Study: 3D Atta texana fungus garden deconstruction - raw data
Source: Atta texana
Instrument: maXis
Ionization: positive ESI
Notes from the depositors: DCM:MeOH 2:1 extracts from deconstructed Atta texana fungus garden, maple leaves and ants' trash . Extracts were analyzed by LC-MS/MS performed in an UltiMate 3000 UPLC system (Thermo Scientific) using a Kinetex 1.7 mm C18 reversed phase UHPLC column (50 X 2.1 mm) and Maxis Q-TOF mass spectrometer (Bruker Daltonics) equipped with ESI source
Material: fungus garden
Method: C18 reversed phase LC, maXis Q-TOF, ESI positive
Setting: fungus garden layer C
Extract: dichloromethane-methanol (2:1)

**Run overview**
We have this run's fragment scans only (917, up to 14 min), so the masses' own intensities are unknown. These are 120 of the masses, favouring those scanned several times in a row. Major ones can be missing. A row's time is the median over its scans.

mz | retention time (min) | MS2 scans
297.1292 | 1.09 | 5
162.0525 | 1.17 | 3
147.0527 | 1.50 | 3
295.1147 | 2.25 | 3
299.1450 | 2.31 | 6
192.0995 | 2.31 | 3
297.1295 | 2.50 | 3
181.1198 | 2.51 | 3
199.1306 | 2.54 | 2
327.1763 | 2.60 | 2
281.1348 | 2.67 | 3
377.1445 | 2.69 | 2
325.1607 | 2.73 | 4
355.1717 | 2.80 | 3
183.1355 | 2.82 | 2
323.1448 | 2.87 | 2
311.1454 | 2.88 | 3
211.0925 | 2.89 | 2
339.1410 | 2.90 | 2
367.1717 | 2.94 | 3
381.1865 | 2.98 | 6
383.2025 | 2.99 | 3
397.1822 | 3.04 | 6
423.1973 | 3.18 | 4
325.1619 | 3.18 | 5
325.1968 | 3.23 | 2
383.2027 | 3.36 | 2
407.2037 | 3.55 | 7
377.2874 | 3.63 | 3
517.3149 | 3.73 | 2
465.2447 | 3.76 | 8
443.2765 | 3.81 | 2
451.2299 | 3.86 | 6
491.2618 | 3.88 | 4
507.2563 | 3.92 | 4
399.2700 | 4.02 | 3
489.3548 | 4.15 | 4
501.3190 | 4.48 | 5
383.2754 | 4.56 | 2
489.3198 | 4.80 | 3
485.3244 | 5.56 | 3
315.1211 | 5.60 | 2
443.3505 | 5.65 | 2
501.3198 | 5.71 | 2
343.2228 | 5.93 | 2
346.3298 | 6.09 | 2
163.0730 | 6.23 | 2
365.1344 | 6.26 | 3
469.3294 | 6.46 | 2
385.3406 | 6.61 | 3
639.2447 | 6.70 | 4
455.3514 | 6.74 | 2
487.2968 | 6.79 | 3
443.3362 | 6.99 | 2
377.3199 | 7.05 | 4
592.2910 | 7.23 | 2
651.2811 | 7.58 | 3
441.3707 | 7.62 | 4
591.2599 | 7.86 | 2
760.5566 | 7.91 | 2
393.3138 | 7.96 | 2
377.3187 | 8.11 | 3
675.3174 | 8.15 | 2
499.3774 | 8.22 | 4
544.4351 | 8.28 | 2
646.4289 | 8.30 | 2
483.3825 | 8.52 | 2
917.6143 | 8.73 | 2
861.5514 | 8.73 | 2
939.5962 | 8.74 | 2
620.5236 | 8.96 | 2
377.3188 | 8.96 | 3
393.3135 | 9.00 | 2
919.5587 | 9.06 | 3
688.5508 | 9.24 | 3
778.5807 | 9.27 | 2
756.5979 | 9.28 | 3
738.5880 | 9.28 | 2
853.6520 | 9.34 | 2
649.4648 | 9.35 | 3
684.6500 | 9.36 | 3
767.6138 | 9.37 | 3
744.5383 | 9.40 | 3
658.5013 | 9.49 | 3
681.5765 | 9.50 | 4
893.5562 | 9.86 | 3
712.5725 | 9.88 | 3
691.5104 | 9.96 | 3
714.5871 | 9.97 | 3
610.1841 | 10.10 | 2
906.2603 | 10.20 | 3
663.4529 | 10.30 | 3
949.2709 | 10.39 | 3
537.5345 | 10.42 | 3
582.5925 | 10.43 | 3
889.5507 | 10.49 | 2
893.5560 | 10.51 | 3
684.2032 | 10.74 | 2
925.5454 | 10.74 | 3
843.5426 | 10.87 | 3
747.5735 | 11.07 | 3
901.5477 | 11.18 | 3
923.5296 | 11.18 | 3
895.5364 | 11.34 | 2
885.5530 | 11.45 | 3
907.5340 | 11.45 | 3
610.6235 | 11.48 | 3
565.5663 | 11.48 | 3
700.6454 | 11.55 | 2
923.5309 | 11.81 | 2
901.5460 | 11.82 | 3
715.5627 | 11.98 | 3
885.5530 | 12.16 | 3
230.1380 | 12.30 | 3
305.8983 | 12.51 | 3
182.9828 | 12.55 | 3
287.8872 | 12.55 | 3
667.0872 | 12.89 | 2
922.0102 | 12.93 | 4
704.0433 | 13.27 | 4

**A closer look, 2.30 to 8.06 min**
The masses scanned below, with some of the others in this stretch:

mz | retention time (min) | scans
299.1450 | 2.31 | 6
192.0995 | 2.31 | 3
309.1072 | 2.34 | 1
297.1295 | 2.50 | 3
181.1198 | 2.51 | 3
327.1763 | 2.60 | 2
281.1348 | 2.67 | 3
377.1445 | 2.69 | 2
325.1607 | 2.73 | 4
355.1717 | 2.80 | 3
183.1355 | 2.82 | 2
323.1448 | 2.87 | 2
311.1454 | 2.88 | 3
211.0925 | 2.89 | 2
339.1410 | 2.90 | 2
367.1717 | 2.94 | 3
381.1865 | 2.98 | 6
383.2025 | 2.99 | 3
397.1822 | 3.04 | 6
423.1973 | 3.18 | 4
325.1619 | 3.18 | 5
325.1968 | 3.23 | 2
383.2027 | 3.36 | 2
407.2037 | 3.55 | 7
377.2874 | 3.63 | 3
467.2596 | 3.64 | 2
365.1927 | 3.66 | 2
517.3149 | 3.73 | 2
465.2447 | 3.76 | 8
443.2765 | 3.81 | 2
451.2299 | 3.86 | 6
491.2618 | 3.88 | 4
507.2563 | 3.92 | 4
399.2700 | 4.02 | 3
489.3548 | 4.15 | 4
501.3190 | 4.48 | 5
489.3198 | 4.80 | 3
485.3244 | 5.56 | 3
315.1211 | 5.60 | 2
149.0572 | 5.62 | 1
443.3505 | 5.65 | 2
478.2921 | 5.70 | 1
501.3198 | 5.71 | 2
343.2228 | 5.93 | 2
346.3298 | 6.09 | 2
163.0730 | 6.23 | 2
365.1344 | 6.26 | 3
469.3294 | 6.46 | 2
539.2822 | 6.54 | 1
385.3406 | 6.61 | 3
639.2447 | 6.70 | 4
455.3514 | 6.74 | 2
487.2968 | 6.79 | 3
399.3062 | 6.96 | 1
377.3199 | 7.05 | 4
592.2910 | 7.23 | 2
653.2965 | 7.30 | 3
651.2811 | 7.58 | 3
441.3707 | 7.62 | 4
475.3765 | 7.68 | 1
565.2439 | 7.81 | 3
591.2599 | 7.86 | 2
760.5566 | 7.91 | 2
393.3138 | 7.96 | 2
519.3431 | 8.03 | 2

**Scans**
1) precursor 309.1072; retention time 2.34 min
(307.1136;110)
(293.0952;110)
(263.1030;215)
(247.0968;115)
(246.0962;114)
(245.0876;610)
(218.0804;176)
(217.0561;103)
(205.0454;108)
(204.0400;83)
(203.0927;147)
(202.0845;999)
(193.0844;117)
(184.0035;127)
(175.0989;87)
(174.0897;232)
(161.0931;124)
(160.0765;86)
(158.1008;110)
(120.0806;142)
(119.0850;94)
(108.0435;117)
Best ion formula, uncertain: C14H17N2O6+.

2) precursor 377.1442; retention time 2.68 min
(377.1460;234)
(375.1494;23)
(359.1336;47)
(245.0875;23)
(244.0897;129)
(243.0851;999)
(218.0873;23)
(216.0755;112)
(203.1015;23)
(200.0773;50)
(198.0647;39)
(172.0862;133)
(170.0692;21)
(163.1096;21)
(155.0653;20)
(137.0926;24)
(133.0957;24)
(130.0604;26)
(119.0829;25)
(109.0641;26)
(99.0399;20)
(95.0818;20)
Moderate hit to Riboflavin, Cc1cc2nc3c(=O)[nH]c(=O)nc-3n(CC(O)C(O)C(O)CO)c2cc1C; C17H20N4O6 as [M+H]+. The formula is firmer than the structure.
Peak formulas, by exact mass:
- m/z 377.1460 C17H21N4O6+ (precursor)
- m/z 359.1336 C17H19N4O5+ (H2O lost)
- m/z 243.0851 C11H15O6+ (C6H6N4 lost)
- m/z 172.0862 C10H10N3+

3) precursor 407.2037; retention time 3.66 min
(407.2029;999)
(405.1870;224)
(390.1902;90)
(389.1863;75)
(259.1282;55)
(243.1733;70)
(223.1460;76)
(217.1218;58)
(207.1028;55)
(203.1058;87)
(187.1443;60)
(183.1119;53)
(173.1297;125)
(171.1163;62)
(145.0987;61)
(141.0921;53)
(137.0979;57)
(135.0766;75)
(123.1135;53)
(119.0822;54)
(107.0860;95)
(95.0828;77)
Best ion formula, uncertain: C20H32NaO7+.

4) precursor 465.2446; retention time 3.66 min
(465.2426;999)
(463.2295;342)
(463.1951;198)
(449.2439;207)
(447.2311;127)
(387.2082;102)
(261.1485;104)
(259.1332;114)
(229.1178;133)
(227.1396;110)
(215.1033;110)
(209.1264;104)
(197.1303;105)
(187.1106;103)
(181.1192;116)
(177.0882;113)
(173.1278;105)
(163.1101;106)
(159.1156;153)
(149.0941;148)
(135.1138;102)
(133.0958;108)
Unknown.

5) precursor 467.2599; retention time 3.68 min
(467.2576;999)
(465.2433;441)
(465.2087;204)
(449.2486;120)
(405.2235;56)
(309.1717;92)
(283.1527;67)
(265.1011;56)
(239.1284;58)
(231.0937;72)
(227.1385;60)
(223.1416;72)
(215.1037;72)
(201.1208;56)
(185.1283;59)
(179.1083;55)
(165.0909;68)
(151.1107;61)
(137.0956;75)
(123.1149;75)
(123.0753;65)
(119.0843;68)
Losses from the precursor: H2O to 449.2486.

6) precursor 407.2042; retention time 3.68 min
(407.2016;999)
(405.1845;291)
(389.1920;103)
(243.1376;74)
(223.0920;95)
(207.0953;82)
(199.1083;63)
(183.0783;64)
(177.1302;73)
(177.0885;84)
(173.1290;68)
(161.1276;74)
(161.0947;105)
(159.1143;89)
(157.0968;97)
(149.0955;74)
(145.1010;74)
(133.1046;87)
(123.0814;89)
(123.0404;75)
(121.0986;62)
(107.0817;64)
Best ion formula, uncertain: C20H32NaO7+. This scan alone may not settle the call.

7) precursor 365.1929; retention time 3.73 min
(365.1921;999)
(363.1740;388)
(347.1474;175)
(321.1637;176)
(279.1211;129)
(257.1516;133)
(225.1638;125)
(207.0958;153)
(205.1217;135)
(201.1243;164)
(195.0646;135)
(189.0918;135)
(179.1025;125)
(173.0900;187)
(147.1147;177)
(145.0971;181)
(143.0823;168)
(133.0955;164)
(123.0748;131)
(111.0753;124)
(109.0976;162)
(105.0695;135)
Best ion formula, uncertain: C18H30NaO6+.

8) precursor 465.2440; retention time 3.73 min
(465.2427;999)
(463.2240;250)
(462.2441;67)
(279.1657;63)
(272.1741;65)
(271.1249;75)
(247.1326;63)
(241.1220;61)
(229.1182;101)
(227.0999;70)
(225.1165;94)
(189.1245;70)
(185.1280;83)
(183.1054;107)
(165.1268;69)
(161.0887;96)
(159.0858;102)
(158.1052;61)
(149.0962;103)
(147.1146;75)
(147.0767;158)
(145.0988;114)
Best ion formula, uncertain: C23H38NaO8+. This scan alone may not settle the call.

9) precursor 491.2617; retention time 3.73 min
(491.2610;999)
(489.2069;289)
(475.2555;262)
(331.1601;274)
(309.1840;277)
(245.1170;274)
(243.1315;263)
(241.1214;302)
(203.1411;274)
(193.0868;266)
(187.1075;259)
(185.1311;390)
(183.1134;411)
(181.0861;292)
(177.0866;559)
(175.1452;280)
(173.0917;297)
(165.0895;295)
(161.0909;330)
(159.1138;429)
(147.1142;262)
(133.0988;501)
Best ion formula, uncertain: C27H39O8+. This scan alone may not settle the call. Some main peaks are unassigned, so the spectrum may be mixed.

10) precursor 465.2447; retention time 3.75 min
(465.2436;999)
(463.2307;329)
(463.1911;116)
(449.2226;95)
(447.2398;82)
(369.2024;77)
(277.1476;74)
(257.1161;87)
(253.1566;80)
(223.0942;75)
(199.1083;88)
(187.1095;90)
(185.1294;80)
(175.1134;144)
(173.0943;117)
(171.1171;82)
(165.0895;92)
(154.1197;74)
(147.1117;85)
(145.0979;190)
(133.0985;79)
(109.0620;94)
Best ion formula, uncertain: C23H38NaO8+.

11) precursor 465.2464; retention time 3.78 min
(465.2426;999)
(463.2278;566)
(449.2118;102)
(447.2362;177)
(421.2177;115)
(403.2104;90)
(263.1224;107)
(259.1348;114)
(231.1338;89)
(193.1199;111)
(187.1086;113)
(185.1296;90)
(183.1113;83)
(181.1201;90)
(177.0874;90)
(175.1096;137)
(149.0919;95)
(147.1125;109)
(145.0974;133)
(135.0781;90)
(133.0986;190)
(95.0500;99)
Best ion formula, uncertain: C23H38NaO8+. This scan alone may not settle the call.

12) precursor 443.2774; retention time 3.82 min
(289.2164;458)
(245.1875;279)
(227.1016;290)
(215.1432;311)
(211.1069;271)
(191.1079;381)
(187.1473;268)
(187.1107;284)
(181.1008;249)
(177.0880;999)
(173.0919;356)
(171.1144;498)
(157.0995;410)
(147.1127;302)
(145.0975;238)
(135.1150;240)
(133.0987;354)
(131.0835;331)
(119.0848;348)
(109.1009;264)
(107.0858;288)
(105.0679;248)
Best ion formula, uncertain: C27H39O5+. This scan alone may not settle the call. Some main peaks are unassigned, so the spectrum may be mixed.

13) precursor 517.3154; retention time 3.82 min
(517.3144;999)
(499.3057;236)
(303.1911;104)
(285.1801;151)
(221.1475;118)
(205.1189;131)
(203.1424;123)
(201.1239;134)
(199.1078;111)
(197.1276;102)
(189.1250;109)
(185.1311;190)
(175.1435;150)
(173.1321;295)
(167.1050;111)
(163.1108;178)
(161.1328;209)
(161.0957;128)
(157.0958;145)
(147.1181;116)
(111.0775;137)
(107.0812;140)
Best ion formula, uncertain: C30H45O7+. This scan alone may not settle the call.

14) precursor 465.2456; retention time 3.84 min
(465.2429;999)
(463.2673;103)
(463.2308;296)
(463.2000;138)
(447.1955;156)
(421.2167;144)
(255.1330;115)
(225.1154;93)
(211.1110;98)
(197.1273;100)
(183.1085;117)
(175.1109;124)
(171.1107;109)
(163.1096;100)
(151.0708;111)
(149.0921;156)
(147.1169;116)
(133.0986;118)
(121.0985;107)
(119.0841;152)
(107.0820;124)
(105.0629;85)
By mass alone: 149.0921 C5H13N2O3+, 147.1169 C11H15+.

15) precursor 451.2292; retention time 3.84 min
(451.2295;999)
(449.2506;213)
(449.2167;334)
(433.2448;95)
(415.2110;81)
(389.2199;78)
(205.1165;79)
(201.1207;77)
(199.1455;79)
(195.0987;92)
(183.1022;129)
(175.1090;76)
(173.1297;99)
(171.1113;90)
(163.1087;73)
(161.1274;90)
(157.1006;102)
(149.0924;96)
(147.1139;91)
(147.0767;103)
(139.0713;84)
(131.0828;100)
Best ion formula, uncertain: C22H36NaO8+.

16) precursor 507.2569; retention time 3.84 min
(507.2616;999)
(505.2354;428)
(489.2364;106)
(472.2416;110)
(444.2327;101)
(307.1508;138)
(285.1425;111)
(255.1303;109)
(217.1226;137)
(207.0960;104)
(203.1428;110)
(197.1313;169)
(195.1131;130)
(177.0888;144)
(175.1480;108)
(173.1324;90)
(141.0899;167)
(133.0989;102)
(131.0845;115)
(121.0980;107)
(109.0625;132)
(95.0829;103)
Best ion formula, uncertain: C27H39O9+. This scan alone may not settle the call.

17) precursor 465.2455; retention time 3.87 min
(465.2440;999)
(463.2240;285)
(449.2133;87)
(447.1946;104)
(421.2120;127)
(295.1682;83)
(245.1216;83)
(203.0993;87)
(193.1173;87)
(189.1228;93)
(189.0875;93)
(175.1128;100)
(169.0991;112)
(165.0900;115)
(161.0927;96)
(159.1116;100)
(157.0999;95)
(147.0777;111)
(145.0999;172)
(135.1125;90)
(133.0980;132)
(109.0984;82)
Best ion formula, uncertain: C23H38NaO8+.

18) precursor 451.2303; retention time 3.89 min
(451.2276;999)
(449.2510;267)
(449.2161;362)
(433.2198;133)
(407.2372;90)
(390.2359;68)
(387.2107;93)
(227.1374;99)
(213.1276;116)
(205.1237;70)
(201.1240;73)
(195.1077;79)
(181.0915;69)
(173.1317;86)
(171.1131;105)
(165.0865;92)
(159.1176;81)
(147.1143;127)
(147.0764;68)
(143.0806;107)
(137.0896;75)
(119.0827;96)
Losses from the precursor: H2O to 433.2198. By mass alone: 173.1317 C13H17+, 147.0764 C5H11N2O3+, 143.0806 C6H11N2O2+.

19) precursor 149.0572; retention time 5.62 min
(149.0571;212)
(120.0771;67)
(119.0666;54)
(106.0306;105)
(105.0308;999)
Ion formula C7H10NaO2+; adduct and structure open. Estimated probability 0.94.
Peak formulas, by exact mass:
- m/z 149.0571 C7H10NaO2+ (precursor)
- m/z 105.0308 C5H6NaO+ (C2H4O lost)

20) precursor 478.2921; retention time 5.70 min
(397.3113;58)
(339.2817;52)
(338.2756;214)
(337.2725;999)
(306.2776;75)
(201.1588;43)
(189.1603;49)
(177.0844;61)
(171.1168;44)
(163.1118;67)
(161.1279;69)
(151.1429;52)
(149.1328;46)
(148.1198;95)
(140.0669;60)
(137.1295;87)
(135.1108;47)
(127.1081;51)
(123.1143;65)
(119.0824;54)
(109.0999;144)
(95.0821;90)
Level 3: LPE 18:2 | C23H44NO7P | [M+H]+. The chain is known only by its carbons and double bonds.
Peak formulas, by exact mass:
- m/z 337.2725 C21H37O3+ (C2H8NO4P lost)
- m/z 306.2776 C20H36NO+ (C3H9O6P lost)
- m/z 171.1168 C13H15+
- m/z 163.1118 C11H15O+
- m/z 149.1328 C11H17+

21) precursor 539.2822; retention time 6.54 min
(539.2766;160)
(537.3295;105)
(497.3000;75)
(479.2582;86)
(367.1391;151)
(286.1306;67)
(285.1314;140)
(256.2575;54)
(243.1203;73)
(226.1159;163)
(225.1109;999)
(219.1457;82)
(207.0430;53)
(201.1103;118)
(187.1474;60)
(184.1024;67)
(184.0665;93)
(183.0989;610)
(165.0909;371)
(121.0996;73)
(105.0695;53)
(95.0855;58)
Ion C26H44NaO10+, likely [M+Na]+ of C26H44O10; structure open. Estimated probability 0.92.
Peak formulas, by exact mass:
- m/z 539.2766 C26H44NaO10+ (precursor)
- m/z 285.1314 C12H22NaO6+
- m/z 243.1203 C10H20NaO5+
- m/z 225.1109 C12H17O4+
- m/z 201.1103 C8H18NaO4+
- m/z 187.1474 C14H19+
- m/z 183.0989 C8H16NaO3+
- m/z 165.0909 C10H13O2+
- m/z 105.0695 C8H9+
- m/z 95.0855 C7H11+

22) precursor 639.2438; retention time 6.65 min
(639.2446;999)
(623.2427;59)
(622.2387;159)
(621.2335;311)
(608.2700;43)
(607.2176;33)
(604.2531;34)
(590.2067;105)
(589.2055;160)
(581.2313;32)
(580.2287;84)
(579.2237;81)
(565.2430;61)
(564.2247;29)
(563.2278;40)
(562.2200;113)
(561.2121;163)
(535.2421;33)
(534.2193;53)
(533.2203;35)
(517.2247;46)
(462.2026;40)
Ion C35H35N4O8+, likely [M+H]+ of C35H34N4O8; structure open. Estimated probability 0.95. Class: Tetrapyrroles and derivatives.
Peak formulas, by exact mass:
- m/z 639.2446 C35H35N4O8+ (precursor)
- m/z 622.2387 C35H34N4O7+•
- m/z 621.2335 C35H33N4O7+ (H2O lost)
- m/z 607.2176 C34H31N4O7+ (CH4O lost)
- m/z 589.2055 C34H29N4O6+
- m/z 580.2287 C33H32N4O6+•
- m/z 579.2237 C33H31N4O6+ (C2H4O2 lost)
- m/z 565.2430 C33H33N4O5+ (C2H2O3 lost)
- m/z 563.2278 C33H31N4O5+ (C2H4O3 lost)
- m/z 561.2121 C33H29N4O5+ (C2H6O3 lost)
- m/z 533.2203 C32H29N4O4+ (C3H6O4 lost)
- m/z 517.2247 C32H29N4O3+ (C3H6O5 lost)
- m/z 462.2026 C26H28N3O5+ (C9H7NO3 lost)

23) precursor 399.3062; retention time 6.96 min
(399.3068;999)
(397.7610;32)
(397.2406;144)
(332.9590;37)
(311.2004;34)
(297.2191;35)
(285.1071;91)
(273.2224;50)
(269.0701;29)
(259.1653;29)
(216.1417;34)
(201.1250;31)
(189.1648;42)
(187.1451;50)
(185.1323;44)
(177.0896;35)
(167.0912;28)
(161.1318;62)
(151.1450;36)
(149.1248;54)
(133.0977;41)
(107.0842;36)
By mass alone: 161.1318 C12H17+.

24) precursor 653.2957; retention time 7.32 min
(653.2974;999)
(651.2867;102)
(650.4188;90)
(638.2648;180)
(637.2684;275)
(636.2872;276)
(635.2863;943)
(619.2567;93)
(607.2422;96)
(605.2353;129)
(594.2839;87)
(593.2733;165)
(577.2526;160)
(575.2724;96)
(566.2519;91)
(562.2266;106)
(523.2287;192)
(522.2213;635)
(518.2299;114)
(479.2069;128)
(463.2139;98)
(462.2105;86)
Ion formula C37H41N4O7+; adduct and structure open. Estimated probability 0.95. Class: Tetrapyrroles and derivatives.
Candidates for C37H40N4O7 [M+H]+, with the chance of each:
- 0.31 Haplophytine, COc1c(C23CCN(C)C4(CCC(=O)N4c4c(O)cccc42)C3=O)cc2c(c1OC)N(C)C1C=CC34CCCN5CCC21C53OC(=O)C4
- 0.69 other
Peak formulas, by exact mass:
- m/z 653.2974 C37H41N4O7+ (precursor)
- m/z 637.2684 C36H37N4O7+ (CH4 lost)
- m/z 635.2863 C37H39N4O6+ (H2O lost)
- m/z 619.2567 C36H35N4O6+
- m/z 607.2422 C36H35N2O7+ (CH6N2 lost)
- m/z 593.2733 C35H37N4O5+ (C2H4O2 lost)
- m/z 575.2724 C33H39N2O7+ (C4H2N2 lost)
- m/z 566.2519 C35H36NO6+ (C2H5N3O lost)
- m/z 523.2287 C28H33N3O7+•
- m/z 522.2213 C28H32N3O7+ (C9H9N lost)

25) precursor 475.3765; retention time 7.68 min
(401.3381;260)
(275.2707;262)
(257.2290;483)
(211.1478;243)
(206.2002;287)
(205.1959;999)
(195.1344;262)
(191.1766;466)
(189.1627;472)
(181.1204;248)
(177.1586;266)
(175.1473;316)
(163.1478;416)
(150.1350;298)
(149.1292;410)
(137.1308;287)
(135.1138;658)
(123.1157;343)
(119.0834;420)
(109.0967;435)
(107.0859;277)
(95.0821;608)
Ion formula C30H51O4+; adduct and structure open. Some main peaks are unassigned, so the spectrum may be mixed.

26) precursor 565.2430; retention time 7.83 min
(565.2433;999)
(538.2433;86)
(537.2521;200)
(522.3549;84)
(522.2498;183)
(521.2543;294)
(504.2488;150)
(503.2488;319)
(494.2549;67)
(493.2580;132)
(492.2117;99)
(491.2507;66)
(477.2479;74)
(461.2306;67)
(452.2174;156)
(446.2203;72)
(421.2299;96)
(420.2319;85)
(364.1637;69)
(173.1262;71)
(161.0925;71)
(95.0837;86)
Losses from the precursor: CO2 to 521.2543.

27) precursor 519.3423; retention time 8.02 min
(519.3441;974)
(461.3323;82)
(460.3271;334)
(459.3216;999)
Ion formula C32H48NaO4+; adduct and structure open. This ion alone may not settle the call. Estimated probability 0.94.
Peak formulas, by exact mass:
- m/z 459.3216 C30H44NaO2+ (C2H4O2 lost)

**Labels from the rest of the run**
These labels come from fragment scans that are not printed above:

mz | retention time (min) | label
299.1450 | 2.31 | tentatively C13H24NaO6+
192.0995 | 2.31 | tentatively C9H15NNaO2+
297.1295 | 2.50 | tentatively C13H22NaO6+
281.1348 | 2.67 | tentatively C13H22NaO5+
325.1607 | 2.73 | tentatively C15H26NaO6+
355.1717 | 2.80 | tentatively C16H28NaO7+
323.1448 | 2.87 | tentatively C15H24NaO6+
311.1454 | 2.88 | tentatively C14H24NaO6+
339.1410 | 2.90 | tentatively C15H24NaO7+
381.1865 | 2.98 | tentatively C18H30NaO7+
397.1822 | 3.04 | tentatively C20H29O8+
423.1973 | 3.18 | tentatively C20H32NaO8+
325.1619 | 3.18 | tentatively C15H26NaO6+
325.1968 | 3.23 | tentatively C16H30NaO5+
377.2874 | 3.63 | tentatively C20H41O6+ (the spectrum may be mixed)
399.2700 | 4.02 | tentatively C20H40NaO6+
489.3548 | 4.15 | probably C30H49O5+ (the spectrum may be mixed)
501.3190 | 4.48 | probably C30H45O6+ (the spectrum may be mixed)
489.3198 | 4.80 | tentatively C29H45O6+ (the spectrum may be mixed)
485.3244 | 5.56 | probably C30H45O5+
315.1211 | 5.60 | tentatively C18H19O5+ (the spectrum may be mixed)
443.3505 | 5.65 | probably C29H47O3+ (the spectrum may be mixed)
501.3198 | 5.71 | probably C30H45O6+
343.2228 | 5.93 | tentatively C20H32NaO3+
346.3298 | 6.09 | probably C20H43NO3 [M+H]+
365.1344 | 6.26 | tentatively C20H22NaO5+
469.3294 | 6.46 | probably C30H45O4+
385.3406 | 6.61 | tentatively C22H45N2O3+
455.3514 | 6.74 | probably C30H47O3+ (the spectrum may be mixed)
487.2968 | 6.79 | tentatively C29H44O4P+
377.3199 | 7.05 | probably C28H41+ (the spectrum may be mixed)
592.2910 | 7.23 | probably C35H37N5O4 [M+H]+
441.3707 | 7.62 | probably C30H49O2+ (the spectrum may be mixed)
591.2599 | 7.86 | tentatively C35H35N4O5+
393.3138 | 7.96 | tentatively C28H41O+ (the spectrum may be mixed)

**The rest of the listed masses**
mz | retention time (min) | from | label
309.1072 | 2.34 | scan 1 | tentatively C14H17N2O6+
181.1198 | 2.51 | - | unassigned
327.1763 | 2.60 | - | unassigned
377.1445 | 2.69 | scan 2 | tentatively Riboflavin or an isomer, C17H20N4O6 [M+H]+
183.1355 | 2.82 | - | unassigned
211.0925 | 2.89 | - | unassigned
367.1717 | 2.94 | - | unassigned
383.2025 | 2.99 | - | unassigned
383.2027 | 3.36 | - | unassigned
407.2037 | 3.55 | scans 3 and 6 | tentatively C20H32NaO7+
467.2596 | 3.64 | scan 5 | unassigned
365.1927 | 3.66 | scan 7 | tentatively C18H30NaO6+
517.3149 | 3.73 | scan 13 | tentatively C30H45O7+
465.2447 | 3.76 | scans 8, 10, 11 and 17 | tentatively C23H38NaO8+
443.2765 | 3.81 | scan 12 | tentatively C27H39O5+ (the spectrum may be mixed)
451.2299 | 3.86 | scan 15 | tentatively C22H36NaO8+
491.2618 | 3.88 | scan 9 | tentatively C27H39O8+ (the spectrum may be mixed)
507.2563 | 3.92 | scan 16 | tentatively C27H39O9+
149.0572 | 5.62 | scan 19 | C7H10NaO2+
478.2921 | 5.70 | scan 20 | LPE 18:2, C23H44NO7P [M+H]+
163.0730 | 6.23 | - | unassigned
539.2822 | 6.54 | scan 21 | probably C26H44O10 [M+Na]+
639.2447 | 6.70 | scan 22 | probably C35H34N4O8 [M+H]+
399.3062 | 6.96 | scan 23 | unassigned
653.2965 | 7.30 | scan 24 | C37H41N4O7+
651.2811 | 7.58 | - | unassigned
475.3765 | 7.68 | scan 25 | probably C30H51O4+ (the spectrum may be mixed)
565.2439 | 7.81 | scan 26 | unassigned
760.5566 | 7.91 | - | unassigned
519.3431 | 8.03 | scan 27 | probably C32H48NaO4+